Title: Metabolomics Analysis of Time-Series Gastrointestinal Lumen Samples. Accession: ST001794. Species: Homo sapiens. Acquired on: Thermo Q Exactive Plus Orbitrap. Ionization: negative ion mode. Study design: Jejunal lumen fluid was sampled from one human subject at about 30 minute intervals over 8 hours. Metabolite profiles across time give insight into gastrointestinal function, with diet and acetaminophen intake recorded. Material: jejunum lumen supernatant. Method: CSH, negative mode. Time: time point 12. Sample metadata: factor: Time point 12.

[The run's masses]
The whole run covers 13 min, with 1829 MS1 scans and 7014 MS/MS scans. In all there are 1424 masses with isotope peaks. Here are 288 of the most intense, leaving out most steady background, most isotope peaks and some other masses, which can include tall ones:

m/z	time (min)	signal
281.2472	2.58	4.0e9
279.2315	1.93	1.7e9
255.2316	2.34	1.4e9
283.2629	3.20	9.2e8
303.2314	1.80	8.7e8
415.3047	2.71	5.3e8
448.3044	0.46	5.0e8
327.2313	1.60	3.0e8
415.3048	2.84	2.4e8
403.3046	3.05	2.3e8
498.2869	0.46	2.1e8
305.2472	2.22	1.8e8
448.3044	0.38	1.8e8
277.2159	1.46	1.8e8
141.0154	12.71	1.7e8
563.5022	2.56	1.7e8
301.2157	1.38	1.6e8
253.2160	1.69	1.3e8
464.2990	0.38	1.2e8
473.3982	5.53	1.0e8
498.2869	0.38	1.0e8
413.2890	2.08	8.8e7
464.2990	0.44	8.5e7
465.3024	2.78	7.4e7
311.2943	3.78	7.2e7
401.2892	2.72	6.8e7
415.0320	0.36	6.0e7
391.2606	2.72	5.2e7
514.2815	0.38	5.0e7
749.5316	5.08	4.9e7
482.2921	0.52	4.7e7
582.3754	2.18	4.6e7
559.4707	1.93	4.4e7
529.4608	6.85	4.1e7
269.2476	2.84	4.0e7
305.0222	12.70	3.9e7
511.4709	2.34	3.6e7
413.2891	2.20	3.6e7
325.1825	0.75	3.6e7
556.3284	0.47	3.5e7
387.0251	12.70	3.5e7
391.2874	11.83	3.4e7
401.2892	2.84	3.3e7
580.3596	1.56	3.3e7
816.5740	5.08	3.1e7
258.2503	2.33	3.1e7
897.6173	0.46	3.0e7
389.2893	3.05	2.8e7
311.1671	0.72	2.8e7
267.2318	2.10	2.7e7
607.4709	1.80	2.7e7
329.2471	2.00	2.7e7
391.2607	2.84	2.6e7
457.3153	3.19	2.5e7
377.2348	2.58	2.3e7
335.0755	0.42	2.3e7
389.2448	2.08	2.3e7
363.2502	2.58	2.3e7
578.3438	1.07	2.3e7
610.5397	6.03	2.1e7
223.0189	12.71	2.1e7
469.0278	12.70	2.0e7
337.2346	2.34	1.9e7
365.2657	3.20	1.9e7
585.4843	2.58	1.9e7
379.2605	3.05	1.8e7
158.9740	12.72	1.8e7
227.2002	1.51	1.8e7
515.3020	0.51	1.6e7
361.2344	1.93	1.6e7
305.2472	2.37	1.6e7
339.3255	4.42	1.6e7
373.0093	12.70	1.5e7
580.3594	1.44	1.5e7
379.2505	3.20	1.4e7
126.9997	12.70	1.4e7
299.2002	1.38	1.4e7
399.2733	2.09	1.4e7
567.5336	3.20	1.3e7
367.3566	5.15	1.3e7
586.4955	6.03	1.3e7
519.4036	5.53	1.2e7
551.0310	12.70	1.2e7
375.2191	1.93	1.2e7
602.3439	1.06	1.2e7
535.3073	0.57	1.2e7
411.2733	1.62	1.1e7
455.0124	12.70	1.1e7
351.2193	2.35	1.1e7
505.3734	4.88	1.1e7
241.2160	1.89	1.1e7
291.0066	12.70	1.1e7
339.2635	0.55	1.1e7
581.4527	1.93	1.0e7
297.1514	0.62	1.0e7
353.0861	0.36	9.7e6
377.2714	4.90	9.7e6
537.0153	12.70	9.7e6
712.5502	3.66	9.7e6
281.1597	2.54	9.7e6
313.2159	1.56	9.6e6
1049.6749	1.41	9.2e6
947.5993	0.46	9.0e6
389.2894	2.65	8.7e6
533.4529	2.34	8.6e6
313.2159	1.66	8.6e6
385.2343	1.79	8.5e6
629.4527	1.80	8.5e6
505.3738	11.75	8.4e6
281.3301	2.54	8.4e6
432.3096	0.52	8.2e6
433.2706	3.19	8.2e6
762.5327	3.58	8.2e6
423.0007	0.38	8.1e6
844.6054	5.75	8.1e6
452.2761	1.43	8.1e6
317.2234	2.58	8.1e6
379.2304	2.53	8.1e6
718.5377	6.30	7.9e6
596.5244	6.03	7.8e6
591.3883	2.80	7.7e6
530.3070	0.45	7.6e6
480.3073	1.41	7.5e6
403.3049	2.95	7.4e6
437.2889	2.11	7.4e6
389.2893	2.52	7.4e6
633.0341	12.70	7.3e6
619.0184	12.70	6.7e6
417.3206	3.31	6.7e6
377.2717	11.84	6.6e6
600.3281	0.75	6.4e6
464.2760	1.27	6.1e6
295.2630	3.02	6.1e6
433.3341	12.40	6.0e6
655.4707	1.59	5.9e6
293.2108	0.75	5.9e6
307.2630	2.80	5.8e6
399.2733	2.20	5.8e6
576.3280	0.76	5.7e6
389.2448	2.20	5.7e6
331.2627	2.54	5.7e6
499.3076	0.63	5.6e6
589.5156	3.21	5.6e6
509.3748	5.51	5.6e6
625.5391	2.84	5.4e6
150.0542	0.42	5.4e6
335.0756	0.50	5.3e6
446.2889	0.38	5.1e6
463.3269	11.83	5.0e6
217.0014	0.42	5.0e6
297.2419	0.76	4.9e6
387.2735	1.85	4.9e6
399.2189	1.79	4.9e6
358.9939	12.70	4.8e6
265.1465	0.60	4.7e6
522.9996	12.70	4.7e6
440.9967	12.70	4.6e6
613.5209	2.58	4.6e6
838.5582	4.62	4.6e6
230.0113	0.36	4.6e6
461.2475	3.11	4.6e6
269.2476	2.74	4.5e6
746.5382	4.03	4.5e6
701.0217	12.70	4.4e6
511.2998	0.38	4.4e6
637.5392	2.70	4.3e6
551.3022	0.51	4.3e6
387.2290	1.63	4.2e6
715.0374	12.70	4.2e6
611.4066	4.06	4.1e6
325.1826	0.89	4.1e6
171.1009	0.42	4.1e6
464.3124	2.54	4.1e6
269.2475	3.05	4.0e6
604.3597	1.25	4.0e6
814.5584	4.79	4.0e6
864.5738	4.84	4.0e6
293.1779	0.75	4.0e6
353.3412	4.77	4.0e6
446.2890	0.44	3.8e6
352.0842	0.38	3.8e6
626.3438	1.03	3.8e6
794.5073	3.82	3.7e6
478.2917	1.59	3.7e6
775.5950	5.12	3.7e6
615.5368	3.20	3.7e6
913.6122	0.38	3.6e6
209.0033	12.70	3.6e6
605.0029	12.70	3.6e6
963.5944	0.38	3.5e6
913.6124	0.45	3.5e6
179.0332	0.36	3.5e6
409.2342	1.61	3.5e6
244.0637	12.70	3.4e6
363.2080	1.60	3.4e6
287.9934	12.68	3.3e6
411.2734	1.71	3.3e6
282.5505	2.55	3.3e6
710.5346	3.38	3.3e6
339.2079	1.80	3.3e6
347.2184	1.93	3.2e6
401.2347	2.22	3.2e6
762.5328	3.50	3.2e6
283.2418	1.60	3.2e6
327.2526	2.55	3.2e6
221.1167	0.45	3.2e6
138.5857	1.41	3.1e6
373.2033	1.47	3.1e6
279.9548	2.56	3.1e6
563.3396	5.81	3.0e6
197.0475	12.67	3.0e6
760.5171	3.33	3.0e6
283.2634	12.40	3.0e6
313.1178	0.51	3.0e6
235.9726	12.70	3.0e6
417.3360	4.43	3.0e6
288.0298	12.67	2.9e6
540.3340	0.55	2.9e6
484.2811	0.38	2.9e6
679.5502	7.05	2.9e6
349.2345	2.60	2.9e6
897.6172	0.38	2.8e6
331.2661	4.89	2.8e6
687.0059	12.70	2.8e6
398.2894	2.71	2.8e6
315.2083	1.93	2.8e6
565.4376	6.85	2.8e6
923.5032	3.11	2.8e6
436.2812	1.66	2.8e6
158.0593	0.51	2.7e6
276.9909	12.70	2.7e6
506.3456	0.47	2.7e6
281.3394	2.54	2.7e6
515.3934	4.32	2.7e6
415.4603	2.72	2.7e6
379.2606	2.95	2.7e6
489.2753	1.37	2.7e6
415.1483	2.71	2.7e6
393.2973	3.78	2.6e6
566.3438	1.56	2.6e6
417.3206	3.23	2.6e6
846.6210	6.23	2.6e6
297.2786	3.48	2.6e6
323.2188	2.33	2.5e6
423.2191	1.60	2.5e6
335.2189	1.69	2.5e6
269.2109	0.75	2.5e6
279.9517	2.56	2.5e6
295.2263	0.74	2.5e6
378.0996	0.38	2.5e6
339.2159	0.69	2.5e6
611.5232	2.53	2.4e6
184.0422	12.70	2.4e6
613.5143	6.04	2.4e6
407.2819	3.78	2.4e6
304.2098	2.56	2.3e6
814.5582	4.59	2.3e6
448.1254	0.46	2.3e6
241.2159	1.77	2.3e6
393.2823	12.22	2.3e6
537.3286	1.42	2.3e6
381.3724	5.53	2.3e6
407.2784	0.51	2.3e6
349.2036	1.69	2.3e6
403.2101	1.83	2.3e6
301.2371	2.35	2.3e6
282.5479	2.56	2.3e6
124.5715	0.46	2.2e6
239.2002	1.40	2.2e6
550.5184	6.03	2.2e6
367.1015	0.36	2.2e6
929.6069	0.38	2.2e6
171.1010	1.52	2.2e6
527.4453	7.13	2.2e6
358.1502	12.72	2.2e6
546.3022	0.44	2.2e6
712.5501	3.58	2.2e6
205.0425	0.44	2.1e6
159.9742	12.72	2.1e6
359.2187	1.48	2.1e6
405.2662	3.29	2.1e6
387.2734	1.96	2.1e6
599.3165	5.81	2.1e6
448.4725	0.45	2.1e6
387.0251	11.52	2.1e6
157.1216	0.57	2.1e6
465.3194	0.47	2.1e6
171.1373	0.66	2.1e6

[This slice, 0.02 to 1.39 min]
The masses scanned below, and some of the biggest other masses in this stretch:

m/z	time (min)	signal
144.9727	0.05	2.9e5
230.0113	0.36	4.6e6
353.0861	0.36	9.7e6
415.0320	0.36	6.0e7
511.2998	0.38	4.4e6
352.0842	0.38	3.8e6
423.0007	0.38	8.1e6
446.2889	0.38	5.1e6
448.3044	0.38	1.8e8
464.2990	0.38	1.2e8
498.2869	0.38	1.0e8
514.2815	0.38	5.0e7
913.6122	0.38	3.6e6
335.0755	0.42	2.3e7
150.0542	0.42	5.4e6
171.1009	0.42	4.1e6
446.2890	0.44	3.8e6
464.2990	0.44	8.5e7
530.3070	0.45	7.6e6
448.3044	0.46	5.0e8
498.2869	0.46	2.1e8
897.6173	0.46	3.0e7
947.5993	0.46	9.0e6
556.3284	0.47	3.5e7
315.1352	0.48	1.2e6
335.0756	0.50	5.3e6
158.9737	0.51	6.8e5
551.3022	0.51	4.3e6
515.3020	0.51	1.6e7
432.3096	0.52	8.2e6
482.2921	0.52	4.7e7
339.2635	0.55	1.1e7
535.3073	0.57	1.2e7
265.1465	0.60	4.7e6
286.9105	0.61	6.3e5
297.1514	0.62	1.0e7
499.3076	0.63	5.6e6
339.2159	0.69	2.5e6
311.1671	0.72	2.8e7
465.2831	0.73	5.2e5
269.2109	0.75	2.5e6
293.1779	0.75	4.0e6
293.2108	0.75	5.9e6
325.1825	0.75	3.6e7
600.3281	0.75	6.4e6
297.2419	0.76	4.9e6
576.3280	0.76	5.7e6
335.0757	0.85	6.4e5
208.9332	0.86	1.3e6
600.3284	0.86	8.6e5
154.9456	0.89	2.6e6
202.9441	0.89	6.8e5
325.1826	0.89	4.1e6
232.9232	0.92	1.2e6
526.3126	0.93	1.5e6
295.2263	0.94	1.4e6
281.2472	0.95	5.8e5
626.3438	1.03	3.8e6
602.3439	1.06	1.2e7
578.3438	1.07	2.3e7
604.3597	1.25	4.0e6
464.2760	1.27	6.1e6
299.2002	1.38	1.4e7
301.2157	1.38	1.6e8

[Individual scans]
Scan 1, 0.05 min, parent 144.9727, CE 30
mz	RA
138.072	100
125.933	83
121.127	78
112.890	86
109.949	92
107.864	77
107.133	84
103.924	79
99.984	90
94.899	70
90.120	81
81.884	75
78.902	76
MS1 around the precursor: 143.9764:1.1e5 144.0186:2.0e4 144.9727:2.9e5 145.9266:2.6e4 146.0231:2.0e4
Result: Reads as inorganic or metal-containing ion.

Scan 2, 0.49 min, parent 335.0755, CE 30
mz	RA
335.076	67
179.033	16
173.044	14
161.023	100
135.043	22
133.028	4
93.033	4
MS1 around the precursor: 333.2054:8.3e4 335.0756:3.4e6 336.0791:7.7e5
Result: Ranked ion formulas (unconfirmed): C10H16N4O7P-, score 0.81. The first would be C10H17N4O7P as [M-H]-.

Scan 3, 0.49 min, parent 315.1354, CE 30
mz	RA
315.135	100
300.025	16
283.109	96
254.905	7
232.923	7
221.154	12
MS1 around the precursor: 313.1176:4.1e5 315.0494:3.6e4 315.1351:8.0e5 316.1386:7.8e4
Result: Mass differences fit CH4O to 283.109. Ranked ion formulas (unconfirmed): C15H24O5P-, score 0.51. The first would be C15H25O5P as [M-H]-. If C15H24O5P-: peaks explained: 283.109 C14H20O4P-, 221.154 C14H21O2-.

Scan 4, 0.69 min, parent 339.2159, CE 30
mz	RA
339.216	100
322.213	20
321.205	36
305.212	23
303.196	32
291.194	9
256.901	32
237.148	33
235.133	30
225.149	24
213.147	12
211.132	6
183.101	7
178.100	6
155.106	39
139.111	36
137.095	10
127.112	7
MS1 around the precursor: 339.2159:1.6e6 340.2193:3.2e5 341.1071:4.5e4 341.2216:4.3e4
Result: Tentative composition C19H31O5-.
Assigned peaks: m/z 127.112 C8H15O-; m/z 155.106 C9H15O2-; m/z 178.100 C11H14O2-•; m/z 183.101 C10H15O3-; m/z 211.132 C12H19O3-; m/z 225.149 C13H21O3-; m/z 235.133 C14H19O3-; m/z 237.148 C14H21O3-; m/z 291.194 C18H27O3- (loss of CH4O2); m/z 303.196 C19H27O3- (loss of 2 H2O); m/z 321.205 C19H29O4- (loss of H2O); m/z 322.213 C19H30O4-•; m/z 339.216 C19H31O5- (precursor)

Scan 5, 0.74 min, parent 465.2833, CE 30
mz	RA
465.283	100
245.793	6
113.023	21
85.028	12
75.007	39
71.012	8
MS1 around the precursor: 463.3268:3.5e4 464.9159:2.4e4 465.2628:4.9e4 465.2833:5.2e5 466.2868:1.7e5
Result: Tentative composition C26H41O7-. This ion alone may not settle the call.

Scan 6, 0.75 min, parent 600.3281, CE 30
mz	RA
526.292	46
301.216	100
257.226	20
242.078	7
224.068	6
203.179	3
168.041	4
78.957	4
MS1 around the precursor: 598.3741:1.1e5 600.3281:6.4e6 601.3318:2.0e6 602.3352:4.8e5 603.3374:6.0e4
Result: A weak lead: LPC 20:5, C28H48NO7P, [M+CH3COO]-.
Assigned peaks: m/z 224.068 C7H15NO5P-; m/z 242.078 C7H17NO6P-; m/z 257.226 C19H29-; m/z 301.216 C20H29O2-; m/z 526.292 C27H45NO7P- (loss of C3H6O2)

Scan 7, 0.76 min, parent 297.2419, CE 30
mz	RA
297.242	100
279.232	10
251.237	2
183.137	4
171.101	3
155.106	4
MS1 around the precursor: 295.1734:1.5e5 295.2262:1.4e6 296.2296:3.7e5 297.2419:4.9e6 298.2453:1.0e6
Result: Tentative composition C18H33O3-. This scan alone may not settle the call.
Assigned peaks: m/z 171.101 C9H15O3-; m/z 183.137 C11H19O2-; m/z 251.237 C17H31O- (loss of CH2O2); m/z 279.232 C18H31O2- (loss of H2O); m/z 297.242 C18H33O3- (precursor)

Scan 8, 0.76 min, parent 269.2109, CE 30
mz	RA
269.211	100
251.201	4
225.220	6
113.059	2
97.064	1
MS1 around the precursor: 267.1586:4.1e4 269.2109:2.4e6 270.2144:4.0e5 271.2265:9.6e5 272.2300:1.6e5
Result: Likely formula C16H30O3 ([M-H]-, ion C16H29O3-).
Assigned peaks: m/z 225.220 C15H29O- (loss of CO2); m/z 251.201 C16H27O2- (loss of H2O); m/z 269.211 C16H29O3- (precursor)
Ranked candidates for C16H30O3 [M-H]-: 7-Keto palmitic acid, CCCCCCCCCC(=O)CCCCCC(=O)O 0.42; 4-keto palmitic acid, CCCCCCCCCCCCC(=O)CCC(=O)O 0.05; 9-Oxohexadecanoic acid, CCCCCCCC(=O)CCCCCCCC(=O)O 0.03; not listed 0.50

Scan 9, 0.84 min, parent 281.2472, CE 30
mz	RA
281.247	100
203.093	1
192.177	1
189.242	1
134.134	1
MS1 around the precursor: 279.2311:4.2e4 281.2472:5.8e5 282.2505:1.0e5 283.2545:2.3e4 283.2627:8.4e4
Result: Tentative composition C18H33O2-. This scan alone may not settle the call.

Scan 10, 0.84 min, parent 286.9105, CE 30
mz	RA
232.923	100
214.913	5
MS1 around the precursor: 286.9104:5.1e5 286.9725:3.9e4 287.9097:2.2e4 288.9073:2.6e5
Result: Reads as metal adduct ion.

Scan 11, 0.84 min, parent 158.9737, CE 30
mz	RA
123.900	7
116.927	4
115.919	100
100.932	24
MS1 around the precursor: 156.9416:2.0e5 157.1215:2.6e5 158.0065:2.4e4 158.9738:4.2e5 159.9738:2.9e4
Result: Reads as inorganic or metal-containing ion.

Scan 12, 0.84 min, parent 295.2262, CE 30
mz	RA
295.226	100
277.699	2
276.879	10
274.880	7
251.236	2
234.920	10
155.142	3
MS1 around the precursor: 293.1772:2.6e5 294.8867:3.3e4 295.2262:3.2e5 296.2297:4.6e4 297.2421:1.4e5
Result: The ion is C18H31O3-. This scan alone may not settle the call.

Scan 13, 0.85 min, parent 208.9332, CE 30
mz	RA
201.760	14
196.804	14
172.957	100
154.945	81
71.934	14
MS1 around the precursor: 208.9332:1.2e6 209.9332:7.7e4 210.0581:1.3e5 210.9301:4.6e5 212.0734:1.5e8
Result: Likely formula C7H5Cl3O ([M-H]-, ion C7H4Cl3O-). This scan alone may not settle the call.
Assigned peaks: m/z 172.957 C7H3Cl2O- (loss of HCl)

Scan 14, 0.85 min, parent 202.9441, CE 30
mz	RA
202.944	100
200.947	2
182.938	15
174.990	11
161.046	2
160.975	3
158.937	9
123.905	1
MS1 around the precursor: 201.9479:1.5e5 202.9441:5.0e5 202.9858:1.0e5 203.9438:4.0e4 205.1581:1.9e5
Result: Reads as inorganic or metal-containing ion.

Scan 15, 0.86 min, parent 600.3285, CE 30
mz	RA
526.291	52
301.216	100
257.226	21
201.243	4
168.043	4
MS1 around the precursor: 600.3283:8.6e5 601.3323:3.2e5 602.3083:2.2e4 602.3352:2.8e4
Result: A weak lead: LPC 20:5, C28H48NO7P, [M+CH3COO]-.
Assigned peaks: m/z 257.226 C19H29-; m/z 301.216 C20H29O2-; m/z 526.291 C27H45NO7P- (loss of C3H6O2)

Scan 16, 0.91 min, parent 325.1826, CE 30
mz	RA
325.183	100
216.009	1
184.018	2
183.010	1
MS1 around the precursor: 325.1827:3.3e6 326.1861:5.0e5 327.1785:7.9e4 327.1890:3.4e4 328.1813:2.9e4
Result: Likely formula C18H30O3S ([M-H]-, ion C18H29O3S-). Likely class: Benzene and substituted derivatives. This scan alone may not settle the call.
Assigned peaks: m/z 184.018 C8H8O3S-•; m/z 325.183 C18H29O3S- (precursor)
Ranked candidates for C18H30O3S [M-H]-: 4-dodecan-2-ylbenzenesulfonic acid, CCCCCCCCCCC(C)c1ccc(S(=O)(=O)O)cc1 0.16; 4-dodecan-3-ylbenzenesulfonic acid, CCCCCCCCCC(CC)c1ccc(S(=O)(=O)O)cc1 0.11; 4-dodecan-4-ylbenzenesulfonic acid, CCCCCCCCC(CCC)c1ccc(S(=O)(=O)O)cc1 0.05; 4-dodecan-5-ylbenzenesulfonic acid, CCCCCCCC(CCCC)c1ccc(S(=O)(=O)O)cc1 0.03; not listed 0.65

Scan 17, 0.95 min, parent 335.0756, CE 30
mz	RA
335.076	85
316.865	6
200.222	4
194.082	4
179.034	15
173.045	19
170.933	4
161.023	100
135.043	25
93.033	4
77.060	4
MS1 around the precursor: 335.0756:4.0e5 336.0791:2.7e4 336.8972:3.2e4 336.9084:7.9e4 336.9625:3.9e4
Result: Ranked ion formulas (unconfirmed): C10H16N4O7P-, score 0.83. The first would be C10H17N4O7P as [M-H]-.

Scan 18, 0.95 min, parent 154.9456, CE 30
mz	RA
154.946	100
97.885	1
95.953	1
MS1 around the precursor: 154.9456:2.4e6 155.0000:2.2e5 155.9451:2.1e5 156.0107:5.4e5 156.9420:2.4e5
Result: Tentative composition C7HCl2-. May be an in-source fragment.

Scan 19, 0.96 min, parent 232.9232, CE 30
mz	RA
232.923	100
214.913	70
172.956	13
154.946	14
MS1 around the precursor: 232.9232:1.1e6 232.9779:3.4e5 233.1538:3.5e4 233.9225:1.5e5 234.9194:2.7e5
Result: Reads as inorganic or metal-containing ion.

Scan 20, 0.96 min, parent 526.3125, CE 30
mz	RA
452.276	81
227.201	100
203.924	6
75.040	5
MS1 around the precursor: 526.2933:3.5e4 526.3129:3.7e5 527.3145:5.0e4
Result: Tentative composition C24H49NO9P-.
Assigned peaks: m/z 227.201 C14H27O2-; m/z 452.276 C21H43NO7P- (loss of C3H6O2)

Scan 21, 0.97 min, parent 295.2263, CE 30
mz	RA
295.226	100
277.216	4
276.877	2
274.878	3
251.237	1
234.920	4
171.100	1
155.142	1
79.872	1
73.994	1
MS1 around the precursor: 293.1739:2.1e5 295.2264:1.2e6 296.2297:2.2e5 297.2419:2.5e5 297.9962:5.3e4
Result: The ion is C18H31O3-. May be an in-source fragment.

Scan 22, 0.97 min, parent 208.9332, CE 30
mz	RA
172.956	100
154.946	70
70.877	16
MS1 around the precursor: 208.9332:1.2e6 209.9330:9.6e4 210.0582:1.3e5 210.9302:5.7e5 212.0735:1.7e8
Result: The ion is C7H4Cl3O-. This scan alone may not settle the call.
Assigned peaks: m/z 172.956 C7H3Cl2O- (loss of HCl)

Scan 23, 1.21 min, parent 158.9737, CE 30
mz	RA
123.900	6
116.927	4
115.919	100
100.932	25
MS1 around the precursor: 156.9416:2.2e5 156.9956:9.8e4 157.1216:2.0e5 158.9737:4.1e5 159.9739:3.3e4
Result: Reads as inorganic or metal-containing ion.

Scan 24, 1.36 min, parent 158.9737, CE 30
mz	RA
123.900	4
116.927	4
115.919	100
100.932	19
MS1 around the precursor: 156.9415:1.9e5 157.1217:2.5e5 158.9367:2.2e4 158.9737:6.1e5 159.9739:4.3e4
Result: Reads as inorganic or metal-containing ion.

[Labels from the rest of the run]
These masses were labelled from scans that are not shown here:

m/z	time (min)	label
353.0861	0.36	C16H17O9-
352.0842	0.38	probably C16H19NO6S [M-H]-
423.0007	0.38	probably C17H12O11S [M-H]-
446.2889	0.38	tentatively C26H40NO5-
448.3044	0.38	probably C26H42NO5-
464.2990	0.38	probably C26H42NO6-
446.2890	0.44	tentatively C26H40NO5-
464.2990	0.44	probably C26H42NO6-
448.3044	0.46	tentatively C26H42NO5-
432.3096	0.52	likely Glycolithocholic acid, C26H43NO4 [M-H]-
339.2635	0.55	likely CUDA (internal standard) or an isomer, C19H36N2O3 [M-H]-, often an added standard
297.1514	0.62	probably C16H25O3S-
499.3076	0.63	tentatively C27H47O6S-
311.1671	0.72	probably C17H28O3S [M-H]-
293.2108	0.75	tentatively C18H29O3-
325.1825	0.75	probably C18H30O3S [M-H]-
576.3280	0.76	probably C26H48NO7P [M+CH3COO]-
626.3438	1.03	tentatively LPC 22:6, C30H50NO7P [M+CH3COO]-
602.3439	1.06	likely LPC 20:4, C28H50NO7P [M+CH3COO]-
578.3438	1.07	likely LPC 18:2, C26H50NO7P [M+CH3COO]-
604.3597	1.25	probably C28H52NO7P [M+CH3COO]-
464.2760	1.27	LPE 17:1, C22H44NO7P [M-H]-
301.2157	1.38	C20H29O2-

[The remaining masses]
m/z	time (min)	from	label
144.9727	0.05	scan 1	probably an inorganic or metal-containing ion
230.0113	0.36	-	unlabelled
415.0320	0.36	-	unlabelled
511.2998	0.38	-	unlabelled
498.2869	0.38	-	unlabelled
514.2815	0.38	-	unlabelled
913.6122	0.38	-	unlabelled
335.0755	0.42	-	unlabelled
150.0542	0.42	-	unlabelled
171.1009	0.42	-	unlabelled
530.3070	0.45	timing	probably [M-H+CH3COONa]- of the molecule that gives 448.3044 (tentatively C26H43NO5)
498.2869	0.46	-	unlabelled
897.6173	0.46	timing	probably [2M-H]- of the molecule that gives 448.3044 (tentatively C26H43NO5)
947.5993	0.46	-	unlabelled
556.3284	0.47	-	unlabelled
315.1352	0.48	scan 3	unlabelled
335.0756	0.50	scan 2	unlabelled
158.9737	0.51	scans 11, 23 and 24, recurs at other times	probably an inorganic or metal-containing ion (perhaps background, or a peak's tail)
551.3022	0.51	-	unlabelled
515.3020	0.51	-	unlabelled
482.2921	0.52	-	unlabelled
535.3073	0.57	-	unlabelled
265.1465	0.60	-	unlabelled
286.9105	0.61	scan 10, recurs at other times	probably a metal adduct ion (perhaps background, or a peak's tail)
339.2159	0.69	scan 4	tentatively C19H31O5-
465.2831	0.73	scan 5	tentatively C26H41O7-
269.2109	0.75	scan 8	probably C16H30O3 [M-H]-
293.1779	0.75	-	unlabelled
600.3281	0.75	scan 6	tentatively LPC 20:5, C28H48NO7P [M+CH3COO]-
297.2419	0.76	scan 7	tentatively C18H33O3-
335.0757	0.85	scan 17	unlabelled
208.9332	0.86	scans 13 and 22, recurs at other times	probably C7H5Cl3O [M-H]- (perhaps background, or a peak's tail)
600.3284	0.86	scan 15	tentatively LPC 20:5, C28H48NO7P [M+CH3COO]-
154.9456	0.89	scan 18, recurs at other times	tentatively C7HCl2- (perhaps background, or a peak's tail)
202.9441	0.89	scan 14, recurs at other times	probably an inorganic or metal-containing ion (perhaps background, or a peak's tail)
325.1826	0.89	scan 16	probably C18H30O3S [M-H]-
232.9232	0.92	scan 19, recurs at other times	probably an inorganic or metal-containing ion (perhaps background, or a peak's tail)
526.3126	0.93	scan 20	tentatively C24H49NO9P-
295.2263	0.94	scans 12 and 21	probably C18H31O3-
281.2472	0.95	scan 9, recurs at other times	tentatively C18H33O2- (perhaps background, or a peak's tail)
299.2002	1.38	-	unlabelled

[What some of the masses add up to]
- At 0.46 min, 3 masses probably come from one molecule, C26H43NO5: 448.3044 [M-H]-, 530.3070 [M-H+CH3COONa]- and 897.6173 [2M-H]-.